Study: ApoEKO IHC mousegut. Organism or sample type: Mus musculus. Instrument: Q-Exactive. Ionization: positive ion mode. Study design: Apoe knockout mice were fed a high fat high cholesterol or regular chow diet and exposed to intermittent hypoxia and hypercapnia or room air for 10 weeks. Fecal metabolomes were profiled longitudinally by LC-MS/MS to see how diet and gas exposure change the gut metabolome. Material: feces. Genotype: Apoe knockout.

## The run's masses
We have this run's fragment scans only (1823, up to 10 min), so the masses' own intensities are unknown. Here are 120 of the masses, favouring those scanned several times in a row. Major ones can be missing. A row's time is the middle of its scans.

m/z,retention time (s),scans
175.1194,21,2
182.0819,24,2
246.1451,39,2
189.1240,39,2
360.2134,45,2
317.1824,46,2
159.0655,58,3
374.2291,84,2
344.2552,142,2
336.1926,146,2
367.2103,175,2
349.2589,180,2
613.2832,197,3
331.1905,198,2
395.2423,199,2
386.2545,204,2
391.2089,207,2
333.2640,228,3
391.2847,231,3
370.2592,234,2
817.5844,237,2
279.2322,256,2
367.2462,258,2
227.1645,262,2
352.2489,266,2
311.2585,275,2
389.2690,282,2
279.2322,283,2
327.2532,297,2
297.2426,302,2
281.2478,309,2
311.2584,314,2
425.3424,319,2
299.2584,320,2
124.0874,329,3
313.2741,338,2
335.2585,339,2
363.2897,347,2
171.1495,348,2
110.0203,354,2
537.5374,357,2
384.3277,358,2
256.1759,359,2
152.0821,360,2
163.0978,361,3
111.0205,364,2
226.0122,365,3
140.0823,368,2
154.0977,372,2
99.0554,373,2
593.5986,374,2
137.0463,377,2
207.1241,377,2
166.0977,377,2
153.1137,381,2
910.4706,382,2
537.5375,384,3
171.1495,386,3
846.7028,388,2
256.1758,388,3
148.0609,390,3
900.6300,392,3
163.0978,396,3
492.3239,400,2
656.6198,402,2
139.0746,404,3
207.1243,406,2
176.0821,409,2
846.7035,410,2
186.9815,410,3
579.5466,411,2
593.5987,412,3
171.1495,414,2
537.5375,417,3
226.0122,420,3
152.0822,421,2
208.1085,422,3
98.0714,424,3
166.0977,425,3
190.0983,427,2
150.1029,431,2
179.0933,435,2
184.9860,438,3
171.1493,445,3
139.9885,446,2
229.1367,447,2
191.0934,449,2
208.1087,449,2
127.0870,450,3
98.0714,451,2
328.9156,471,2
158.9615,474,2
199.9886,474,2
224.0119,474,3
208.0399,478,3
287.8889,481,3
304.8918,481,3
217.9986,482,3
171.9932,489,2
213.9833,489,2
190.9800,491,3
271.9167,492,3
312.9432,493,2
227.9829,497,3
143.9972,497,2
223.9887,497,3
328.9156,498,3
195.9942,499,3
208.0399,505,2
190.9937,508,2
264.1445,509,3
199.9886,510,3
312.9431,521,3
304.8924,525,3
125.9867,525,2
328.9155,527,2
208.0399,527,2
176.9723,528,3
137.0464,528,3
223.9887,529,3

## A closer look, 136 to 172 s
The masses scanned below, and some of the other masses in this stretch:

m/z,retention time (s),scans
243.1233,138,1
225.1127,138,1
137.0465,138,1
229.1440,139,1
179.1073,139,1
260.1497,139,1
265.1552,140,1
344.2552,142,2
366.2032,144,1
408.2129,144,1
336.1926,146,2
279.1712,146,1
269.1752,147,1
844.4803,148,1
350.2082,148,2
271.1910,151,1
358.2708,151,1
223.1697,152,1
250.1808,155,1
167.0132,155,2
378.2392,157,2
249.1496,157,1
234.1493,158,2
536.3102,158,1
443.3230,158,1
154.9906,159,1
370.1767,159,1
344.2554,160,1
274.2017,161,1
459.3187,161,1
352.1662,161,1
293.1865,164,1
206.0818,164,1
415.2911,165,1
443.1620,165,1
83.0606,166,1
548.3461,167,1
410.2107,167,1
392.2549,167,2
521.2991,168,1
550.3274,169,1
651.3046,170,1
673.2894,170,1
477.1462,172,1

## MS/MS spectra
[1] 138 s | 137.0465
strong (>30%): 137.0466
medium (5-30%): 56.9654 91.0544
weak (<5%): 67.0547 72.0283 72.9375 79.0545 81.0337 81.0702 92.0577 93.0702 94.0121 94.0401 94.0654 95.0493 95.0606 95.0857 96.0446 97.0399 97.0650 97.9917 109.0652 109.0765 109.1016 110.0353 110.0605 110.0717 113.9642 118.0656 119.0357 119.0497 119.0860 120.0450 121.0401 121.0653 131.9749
Ion formula probably C5H5N4O+.

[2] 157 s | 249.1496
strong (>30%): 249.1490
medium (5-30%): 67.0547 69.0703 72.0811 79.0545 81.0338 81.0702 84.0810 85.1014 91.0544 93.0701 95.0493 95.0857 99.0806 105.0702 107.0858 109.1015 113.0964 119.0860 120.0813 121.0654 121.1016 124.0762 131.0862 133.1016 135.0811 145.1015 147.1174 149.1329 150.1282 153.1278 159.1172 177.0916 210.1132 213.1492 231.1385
Neutral losses: H2O to 231.1385. Small ions: 159.1172 C12H15+, 153.1278 C10H17O+, 149.1329 C11H17+, 147.1174 C11H15+, 145.1015 C11H13+, 135.0811 C9H11O+, 133.1016 C10H13+, 131.0862 C10H11+, 121.1016 C9H13+, 121.0654 C8H9O+, 119.0860 C9H11+, 113.0964 C7H13O+, 109.1015 C8H13+, 107.0858 C8H11+, 105.0702 C8H9+, 99.0806 C6H11O+, 95.0857 C7H11+, 95.0493 C6H7O+, 93.0701 C7H9+, 91.0544 C7H7+, 85.1014 C6H13+, 84.0810 C5H10N+, 81.0702 C6H9+, 81.0338 C5H5O+, 79.0545 C6H7+, 72.0811 C4H10N+, 69.0703 C5H9+, 67.0547 C5H7+.

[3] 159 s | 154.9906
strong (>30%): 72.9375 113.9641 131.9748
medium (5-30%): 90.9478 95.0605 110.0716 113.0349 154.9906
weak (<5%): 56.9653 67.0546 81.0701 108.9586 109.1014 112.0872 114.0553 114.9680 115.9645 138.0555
Reads as inorganic or metal-containing ion.

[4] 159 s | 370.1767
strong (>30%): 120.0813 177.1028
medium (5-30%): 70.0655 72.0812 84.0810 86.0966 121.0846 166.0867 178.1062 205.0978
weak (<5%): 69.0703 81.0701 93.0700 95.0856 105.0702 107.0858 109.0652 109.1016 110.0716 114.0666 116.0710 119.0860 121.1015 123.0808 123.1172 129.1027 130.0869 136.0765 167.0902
Tentatively Gly-Phe-Phe, NCC(=O)NC(Cc1ccccc1)C(=O)NC(Cc1ccccc1)C(=O)O or a related isomer (C20H23N3O4, [M+H]+). Class: Carboxylic acids and derivatives.
Assigned peaks:
  70.0655 C4H8N+
  72.0812 C4H10N+
  81.0701 C6H9+
  84.0810 C5H10N+
  86.0966 C5H12N+
  110.0716 C5H8N3+
  116.0710 C5H10NO2+
  120.0813 C8H10N+
  166.0867 C9H12NO2+
  177.1028 C10H13N2O+ (loss of C10H11NO3)
  205.0978 C11H13N2O2+ (loss of C9H11NO2)

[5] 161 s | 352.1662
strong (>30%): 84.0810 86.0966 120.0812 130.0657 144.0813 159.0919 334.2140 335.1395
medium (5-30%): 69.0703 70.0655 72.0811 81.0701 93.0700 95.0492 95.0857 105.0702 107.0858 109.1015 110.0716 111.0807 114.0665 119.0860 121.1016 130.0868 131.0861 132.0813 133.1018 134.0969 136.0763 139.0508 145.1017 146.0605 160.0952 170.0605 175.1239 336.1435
Likely Trp-Phe, NC(Cc1c[nH]c2ccccc12)C(=O)NC(Cc1ccccc1)C(=O)O or a close isomer (C20H21N3O3, [M+H]+). Class: Carboxylic acids and derivatives.
Assigned peaks:
  69.0703 C5H9+
  70.0655 C4H8N+
  72.0811 C4H10N+
  81.0701 C6H9+
  84.0810 C5H10N+
  86.0966 C5H12N+
  93.0700 C7H9+
  95.0492 C6H7O+
  95.0857 C7H11+
  105.0702 C8H9+
  107.0858 C8H11+
  109.1015 C8H13+
  110.0716 C5H8N3+
  111.0807 C7H11O+
  114.0665 C4H8N3O+
  119.0860 C9H11+
  120.0812 C8H10N+
  121.1016 C9H13+
  130.0657 C9H8N+
  130.0868 C6H12NO2+
  131.0861 C10H11+
  132.0813 C9H10N+
  133.1018 C10H13+
  134.0969 C9H12N+
  136.0763 C8H10NO+
  139.0508 C6H7N2O2+
  144.0813 C10H10N+
  145.1017 C11H13+
  146.0605 C9H8NO+
  159.0919 C10H11N2+ (loss of C10H11NO3)
  170.0605 C11H8NO+ (loss of C9H14N2O2)
  175.1239 C11H15N2+ (loss of C9H7NO3)
  335.1395 C20H19N2O3+ (loss of NH3)

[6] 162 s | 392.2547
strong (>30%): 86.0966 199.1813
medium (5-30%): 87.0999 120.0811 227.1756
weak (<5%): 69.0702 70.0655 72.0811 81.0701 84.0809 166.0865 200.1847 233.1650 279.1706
Tentatively Leu-Leu-Phe, CC(C)CC(N)C(=O)NC(CC(C)C)C(=O)NC(Cc1ccccc1)C(=O)O or a related isomer (C21H33N3O4, [M+H]+).
Candidates for C21H33N3O4 [M+H]+, with the chance of each:
  Leu-Leu-Phe, CC(C)CC(N)C(=O)NC(CC(C)C)C(=O)NC(Cc1ccccc1)C(=O)O: 0.21
  Ile-Leu-Phe, CCC(C)C(N)C(=O)NC(CC(C)C)C(=O)NC(Cc1ccccc1)C(=O)O: 0.05
  Leu-Ile-Phe, CCC(C)C(NC(=O)C(N)CC(C)C)C(=O)NC(Cc1ccccc1)C(=O)O: 0.05
  Ile-Ile-Phe, CCC(C)C(N)C(=O)NC(C(=O)NC(Cc1ccccc1)C(=O)O)C(C)CC: 0.04
  none of these: 0.65
Assigned peaks:
  86.0966 C5H12N+
  120.0811 C8H10N+
  199.1813 C11H23N2O+ (loss of C10H11NO3)
  227.1756 C12H23N2O2+ (loss of C9H11NO2)

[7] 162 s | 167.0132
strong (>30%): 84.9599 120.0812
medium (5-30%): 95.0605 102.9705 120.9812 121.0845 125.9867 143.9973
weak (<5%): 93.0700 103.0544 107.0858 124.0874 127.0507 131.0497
Likely calcium adduct ion: CaC5H7N2O2+. A better scan would help confirm this.

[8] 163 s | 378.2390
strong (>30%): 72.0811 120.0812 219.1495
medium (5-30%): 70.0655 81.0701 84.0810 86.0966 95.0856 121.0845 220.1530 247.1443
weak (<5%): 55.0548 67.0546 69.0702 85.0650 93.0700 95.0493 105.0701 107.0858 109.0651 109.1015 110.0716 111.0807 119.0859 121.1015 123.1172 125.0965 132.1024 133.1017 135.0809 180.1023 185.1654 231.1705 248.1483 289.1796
Tentatively Phe-Leu-Val, CC(C)CC(NC(=O)C(N)Cc1ccccc1)C(=O)NC(C(=O)O)C(C)C or a related isomer (C20H31N3O4, [M+H]+). Class: Polypeptides.
Assigned peaks:
  70.0655 C4H8N+
  72.0811 C4H10N+
  81.0701 C6H9+
  84.0810 C5H10N+
  86.0966 C5H12N+
  93.0700 C7H9+
  95.0856 C7H11+
  120.0812 C8H10N+
  180.1023 C10H14NO2+ (loss of C10H18N2O2)
  219.1495 C13H19N2O+ (loss of C7H13NO3)
  247.1443 C14H19N2O2+ (loss of C6H13NO2)

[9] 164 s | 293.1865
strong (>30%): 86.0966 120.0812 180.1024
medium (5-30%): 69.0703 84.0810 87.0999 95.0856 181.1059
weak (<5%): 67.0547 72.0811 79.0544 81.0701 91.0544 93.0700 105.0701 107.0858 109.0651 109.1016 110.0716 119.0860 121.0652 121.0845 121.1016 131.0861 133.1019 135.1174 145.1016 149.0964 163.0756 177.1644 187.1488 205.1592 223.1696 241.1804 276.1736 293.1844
Tentatively COC(=O)C(Cc1ccccc1)NC(=O)C(N)CC(C)C or a related isomer (C16H24N2O3, [M+H]+). Class: Carboxylic acids and derivatives.
Assigned peaks:
  69.0703 C5H9+
  81.0701 C6H9+
  84.0810 C5H10N+
  86.0966 C5H12N+
  95.0856 C7H11+ (loss of C9H14N2O3)
  120.0812 C8H10N+ (loss of C8H15NO3)
  180.1024 C10H14NO2+ (loss of C6H11NO)
  293.1844 C16H25N2O3+ precursor

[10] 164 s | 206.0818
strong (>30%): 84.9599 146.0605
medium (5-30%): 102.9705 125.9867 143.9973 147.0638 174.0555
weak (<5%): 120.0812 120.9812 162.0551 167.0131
Likely calcium adduct ion: CaC5H16N3O3+.

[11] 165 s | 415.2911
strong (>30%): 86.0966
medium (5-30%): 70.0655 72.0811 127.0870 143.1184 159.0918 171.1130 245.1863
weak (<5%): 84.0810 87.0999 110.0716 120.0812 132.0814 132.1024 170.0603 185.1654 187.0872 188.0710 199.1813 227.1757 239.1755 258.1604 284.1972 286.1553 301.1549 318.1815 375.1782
Tentatively CC(C)CC(NC(=O)C(CC(C)C)NC(=O)C(NC(=O)C(C)N)C(C)C)C(=O)O or a related isomer (C20H38N4O5, [M+H]+).
Assigned peaks:
  70.0655 C4H8N+
  72.0811 C4H10N+
  86.0966 C5H12N+
  120.0812 C8H10N+
  127.0870 C6H11N2O+
  143.1184 C7H15N2O+
  159.0918 C10H11N2+
  171.1130 C8H15N2O2+
  187.0872 C11H11N2O+
  199.1813 C11H23N2O+
  245.1863 C12H25N2O3+ (loss of C8H14N2O2)
  284.1972 C14H26N3O3+ (loss of C6H13NO2)

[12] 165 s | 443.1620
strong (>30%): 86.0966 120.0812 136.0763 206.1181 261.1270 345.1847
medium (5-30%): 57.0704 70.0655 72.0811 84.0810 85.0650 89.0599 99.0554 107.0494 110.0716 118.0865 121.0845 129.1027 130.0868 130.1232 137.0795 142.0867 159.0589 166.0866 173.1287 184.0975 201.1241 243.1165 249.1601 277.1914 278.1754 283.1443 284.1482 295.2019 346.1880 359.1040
C16H32N2O8PS+; most likely C16H31N2O8PS as [M+H]+. No structure assigned. A better scan would help confirm this.
Assigned peaks:
  57.0704 C4H9+
  70.0655 C4H8N+
  72.0811 C4H10N+
  84.0810 C5H10N+
  85.0650 C5H9O+
  86.0966 C5H12N+
  89.0599 C4H9O2+
  99.0554 C4H7N2O+
  107.0494 C7H7O+
  118.0865 C5H12NO2+
  120.0812 C8H10N+
  129.1027 C6H13N2O+
  130.0868 C6H12NO2+
  130.1232 C7H16NO+
  136.0763 C8H10NO+
  142.0867 C7H12NO2+
  159.0589 C6H11N2OS+
  166.0866 C9H12NO2+
  173.1287 C8H17N2O2+
  184.0975 C9H14NO3+
  201.1241 C9H17N2O3+
  206.1181 C12H16NO2+
  243.1165 C11H19N2O2S+
  249.1601 C14H21N2O2+
  261.1270 C11H21N2O3S+ (loss of C5H11O5P)
  345.1847 C16H29N2O4S+ (loss of H3PO4)
  359.1040 C11H24N2O7PS+ (loss of C5H8O)

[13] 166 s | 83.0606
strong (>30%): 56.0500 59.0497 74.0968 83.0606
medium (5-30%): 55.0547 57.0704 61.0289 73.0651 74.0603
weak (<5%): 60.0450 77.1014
Tentatively Fomepizole, Cc1cn[nH]c1 (C4H6N2, [M+H]+).

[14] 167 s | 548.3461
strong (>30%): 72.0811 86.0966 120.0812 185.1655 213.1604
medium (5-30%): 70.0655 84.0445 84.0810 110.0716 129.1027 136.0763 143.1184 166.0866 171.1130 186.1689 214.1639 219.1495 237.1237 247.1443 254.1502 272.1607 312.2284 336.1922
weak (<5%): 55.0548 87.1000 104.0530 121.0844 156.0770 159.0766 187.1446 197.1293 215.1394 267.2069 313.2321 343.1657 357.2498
C28H46N5O6+; most likely C28H45N5O6 as [M+H]+. No structure assigned.
Assigned peaks:
  70.0655 C4H8N+
  72.0811 C4H10N+
  84.0445 C4H6NO+
  84.0810 C5H10N+
  86.0966 C5H12N+
  110.0716 C5H8N3+
  120.0812 C8H10N+
  129.1027 C6H13N2O+
  136.0763 C8H10NO+
  143.1184 C7H15N2O+
  156.0770 C6H10N3O2+
  166.0866 C9H12NO2+
  171.1130 C8H15N2O2+
  185.1655 C10H21N2O+
  187.1446 C9H19N2O2+
  197.1293 C10H17N2O2+
  213.1604 C11H21N2O2+
  215.1394 C10H19N2O3+
  219.1495 C13H19N2O+
  237.1237 C12H17N2O3+
  247.1443 C14H19N2O2+
  254.1502 C12H20N3O3+
  267.2069 C15H27N2O2+
  272.1607 C12H22N3O4+
  312.2284 C16H30N3O3+
  336.1922 C17H26N3O4+

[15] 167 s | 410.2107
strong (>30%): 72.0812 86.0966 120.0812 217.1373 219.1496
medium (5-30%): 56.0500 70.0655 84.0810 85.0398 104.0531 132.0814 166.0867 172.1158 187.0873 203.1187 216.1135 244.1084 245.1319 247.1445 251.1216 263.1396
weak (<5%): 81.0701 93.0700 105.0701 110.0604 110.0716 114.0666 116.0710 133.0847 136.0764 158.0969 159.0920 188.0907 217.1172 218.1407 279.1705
Tentatively Met-Leu-Phe acetate salt, CSCCC(N)C(=O)NC(CC(C)C)C(=O)NC(Cc1ccccc1)C(=O)O or a related isomer (C20H31N3O4S, [M+H]+). Class: Polypeptides.
Assigned peaks:
  56.0500 C3H6N+
  70.0655 C4H8N+
  72.0812 C4H10N+
  84.0810 C5H10N+
  85.0398 C3H5N2O+
  86.0966 C5H12N+
  104.0531 C4H10NS+
  110.0716 C5H8N3+
  114.0666 C4H8N3O+
  116.0710 C5H10NO2+
  120.0812 C8H10N+
  132.0814 C9H10N+
  166.0867 C9H12NO2+
  172.1158 C9H18NS+
  187.0873 C11H11N2O+
  203.1187 C12H15N2O+
  216.1135 C12H14N3O+ (loss of C8H18O3S)
  217.1373 C10H21N2OS+ (loss of C10H11NO3)
  219.1496 C13H19N2O+ (loss of C7H13NO3S)
  244.1084 C13H14N3O2+
  245.1319 C11H21N2O2S+ (loss of C9H11NO2)
  247.1445 C14H19N2O2+ (loss of C6H13NO2S)
  251.1216 C13H19N2OS+ (loss of C7H13NO3)
  263.1396 C14H19N2O3+ (loss of C6H13NOS)

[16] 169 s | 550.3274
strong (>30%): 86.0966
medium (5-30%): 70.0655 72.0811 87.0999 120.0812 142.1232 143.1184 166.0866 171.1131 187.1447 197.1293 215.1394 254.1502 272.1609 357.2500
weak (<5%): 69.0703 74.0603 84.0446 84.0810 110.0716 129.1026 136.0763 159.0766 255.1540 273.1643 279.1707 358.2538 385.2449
Small ions: 171.1131 C8H15N2O2+, 143.1184 C7H15N2O+, 142.1232 C8H16NO+, 120.0812 C8H10N+, 86.0966 C5H12N+, 72.0811 C4H10N+, 70.0655 C4H8N+. Tentative formulas, best first: C32H44N3O5+ 0.19.

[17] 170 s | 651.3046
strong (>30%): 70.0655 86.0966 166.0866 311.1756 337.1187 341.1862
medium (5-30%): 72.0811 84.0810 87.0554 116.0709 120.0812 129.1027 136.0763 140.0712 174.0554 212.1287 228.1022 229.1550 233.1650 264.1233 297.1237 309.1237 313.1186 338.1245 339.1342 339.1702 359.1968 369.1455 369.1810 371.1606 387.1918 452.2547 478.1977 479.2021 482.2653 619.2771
C34H43N4O9+; most likely C34H42N4O9 as [M+H]+. No structure assigned. A better scan would help confirm this.
Assigned peaks:
  70.0655 C4H8N+
  72.0811 C4H10N+
  84.0810 C5H10N+
  86.0966 C5H12N+
  87.0554 C3H7N2O+
  116.0709 C5H10NO2+
  120.0812 C8H10N+
  129.1027 C6H13N2O+
  136.0763 C8H10NO+
  140.0712 C7H10NO2+
  166.0866 C9H12NO2+
  174.0554 C10H8NO2+
  212.1287 C11H18NO3+
  228.1022 C14H14NO2+
  229.1550 C11H21N2O3+
  233.1650 C14H21N2O+
  264.1233 C14H18NO4+
  297.1237 C17H17N2O3+
  309.1237 C18H17N2O3+
  311.1756 C19H23N2O2+
  313.1186 C17H17N2O4+
  337.1187 C19H17N2O4+
  339.1342 C19H19N2O4+
  339.1702 C20H23N2O3+
  341.1862 C20H25N2O3+
  359.1968 C20H27N2O4+
  369.1455 C20H21N2O5+
  369.1810 C21H25N2O4+
  371.1606 C20H23N2O5+
  387.1918 C21H27N2O5+
  452.2547 C26H34N3O4+ (loss of C8H9NO5)
  478.1977 C26H28N3O6+ (loss of C8H15NO3)
  482.2653 C27H36N3O5+ (loss of C7H7NO4)
  619.2771 C33H39N4O8+ (loss of CH4O)

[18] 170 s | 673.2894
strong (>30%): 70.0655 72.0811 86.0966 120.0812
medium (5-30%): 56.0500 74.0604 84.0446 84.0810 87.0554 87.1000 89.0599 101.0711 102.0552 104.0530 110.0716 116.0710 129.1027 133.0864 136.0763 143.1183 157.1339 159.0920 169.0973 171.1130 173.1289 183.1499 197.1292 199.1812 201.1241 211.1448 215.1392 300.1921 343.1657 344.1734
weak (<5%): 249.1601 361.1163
Small ions: 173.1289 C8H17N2O2+, 171.1130 C8H15N2O2+, 169.0973 C8H13N2O2+, 159.0920 C10H11N2+, 157.1339 C8H17N2O+, 143.1183 C7H15N2O+, 136.0763 C8H10NO+, 133.0864 C6H13O3+, 129.1027 C6H13N2O+, 120.0812 C8H10N+, 116.0710 C5H10NO2+, 110.0716 C5H8N3+, 102.0552 C4H8NO2+, 101.0711 C4H9N2O+, 89.0599 C4H9O2+, 87.0554 C3H7N2O+, 86.0966 C5H12N+, 84.0810 C5H10N+, 84.0446 C4H6NO+, 74.0604 C3H8NO+, 72.0811 C4H10N+, 70.0655 C4H8N+, 56.0500 C3H6N+. Tentative formulas, best first: C24H45N6O16+ 0.12.

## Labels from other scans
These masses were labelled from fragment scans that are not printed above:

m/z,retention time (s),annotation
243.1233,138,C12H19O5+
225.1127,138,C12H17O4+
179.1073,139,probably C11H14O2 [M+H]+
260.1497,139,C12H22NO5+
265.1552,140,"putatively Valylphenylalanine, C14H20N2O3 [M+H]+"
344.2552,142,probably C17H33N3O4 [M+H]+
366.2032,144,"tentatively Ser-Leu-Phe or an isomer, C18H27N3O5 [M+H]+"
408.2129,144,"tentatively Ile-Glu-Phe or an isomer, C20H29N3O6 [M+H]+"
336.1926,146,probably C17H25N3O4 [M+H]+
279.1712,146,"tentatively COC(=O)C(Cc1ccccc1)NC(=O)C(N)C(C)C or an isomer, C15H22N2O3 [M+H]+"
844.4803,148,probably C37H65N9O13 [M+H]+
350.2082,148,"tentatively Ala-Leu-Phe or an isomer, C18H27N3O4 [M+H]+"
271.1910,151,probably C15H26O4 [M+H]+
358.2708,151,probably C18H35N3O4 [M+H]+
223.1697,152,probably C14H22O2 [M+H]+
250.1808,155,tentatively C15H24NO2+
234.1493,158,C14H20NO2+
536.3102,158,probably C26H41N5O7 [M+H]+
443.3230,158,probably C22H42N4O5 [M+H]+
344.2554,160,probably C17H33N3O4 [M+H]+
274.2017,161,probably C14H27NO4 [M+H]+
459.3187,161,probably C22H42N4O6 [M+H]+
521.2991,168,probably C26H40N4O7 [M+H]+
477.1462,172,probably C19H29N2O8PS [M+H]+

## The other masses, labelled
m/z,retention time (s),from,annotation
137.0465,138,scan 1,tentatively C5H5N4O+
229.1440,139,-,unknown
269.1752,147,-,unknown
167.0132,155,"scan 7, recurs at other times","probably a calcium adduct ion (perhaps background, or a peak's tail)"
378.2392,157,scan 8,"tentatively Phe-Leu-Val or an isomer, C20H31N3O4 [M+H]+"
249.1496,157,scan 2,unknown
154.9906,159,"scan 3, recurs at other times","probably an inorganic or metal-containing ion (perhaps background, or a peak's tail)"
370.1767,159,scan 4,"tentatively Gly-Phe-Phe or an isomer, C20H23N3O4 [M+H]+"
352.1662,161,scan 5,"likely Trp-Phe or an isomer, C20H21N3O3 [M+H]+"
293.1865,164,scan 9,"tentatively COC(=O)C(Cc1ccccc1)NC(=O)C(N)CC(C)C or an isomer, C16H24N2O3 [M+H]+"
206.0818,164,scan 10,probably a calcium adduct ion
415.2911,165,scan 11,"tentatively CC(C)CC(NC(=O)C(CC(C)C)NC(=O)C(NC(=O)C(C)N)C(C)C)C(=O)O or an isomer, C20H38N4O5 [M+H]+"
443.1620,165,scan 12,probably C16H31N2O8PS [M+H]+
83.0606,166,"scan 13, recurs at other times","tentatively Fomepizole, C4H6N2 [M+H]+ (perhaps background, or a peak's tail)"
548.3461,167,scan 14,probably C28H45N5O6 [M+H]+
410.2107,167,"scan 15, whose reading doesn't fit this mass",unknown
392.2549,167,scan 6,"tentatively Leu-Leu-Phe or an isomer, C21H33N3O4 [M+H]+"
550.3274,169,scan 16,unknown
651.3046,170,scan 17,probably C34H42N4O9 [M+H]+
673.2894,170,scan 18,unknown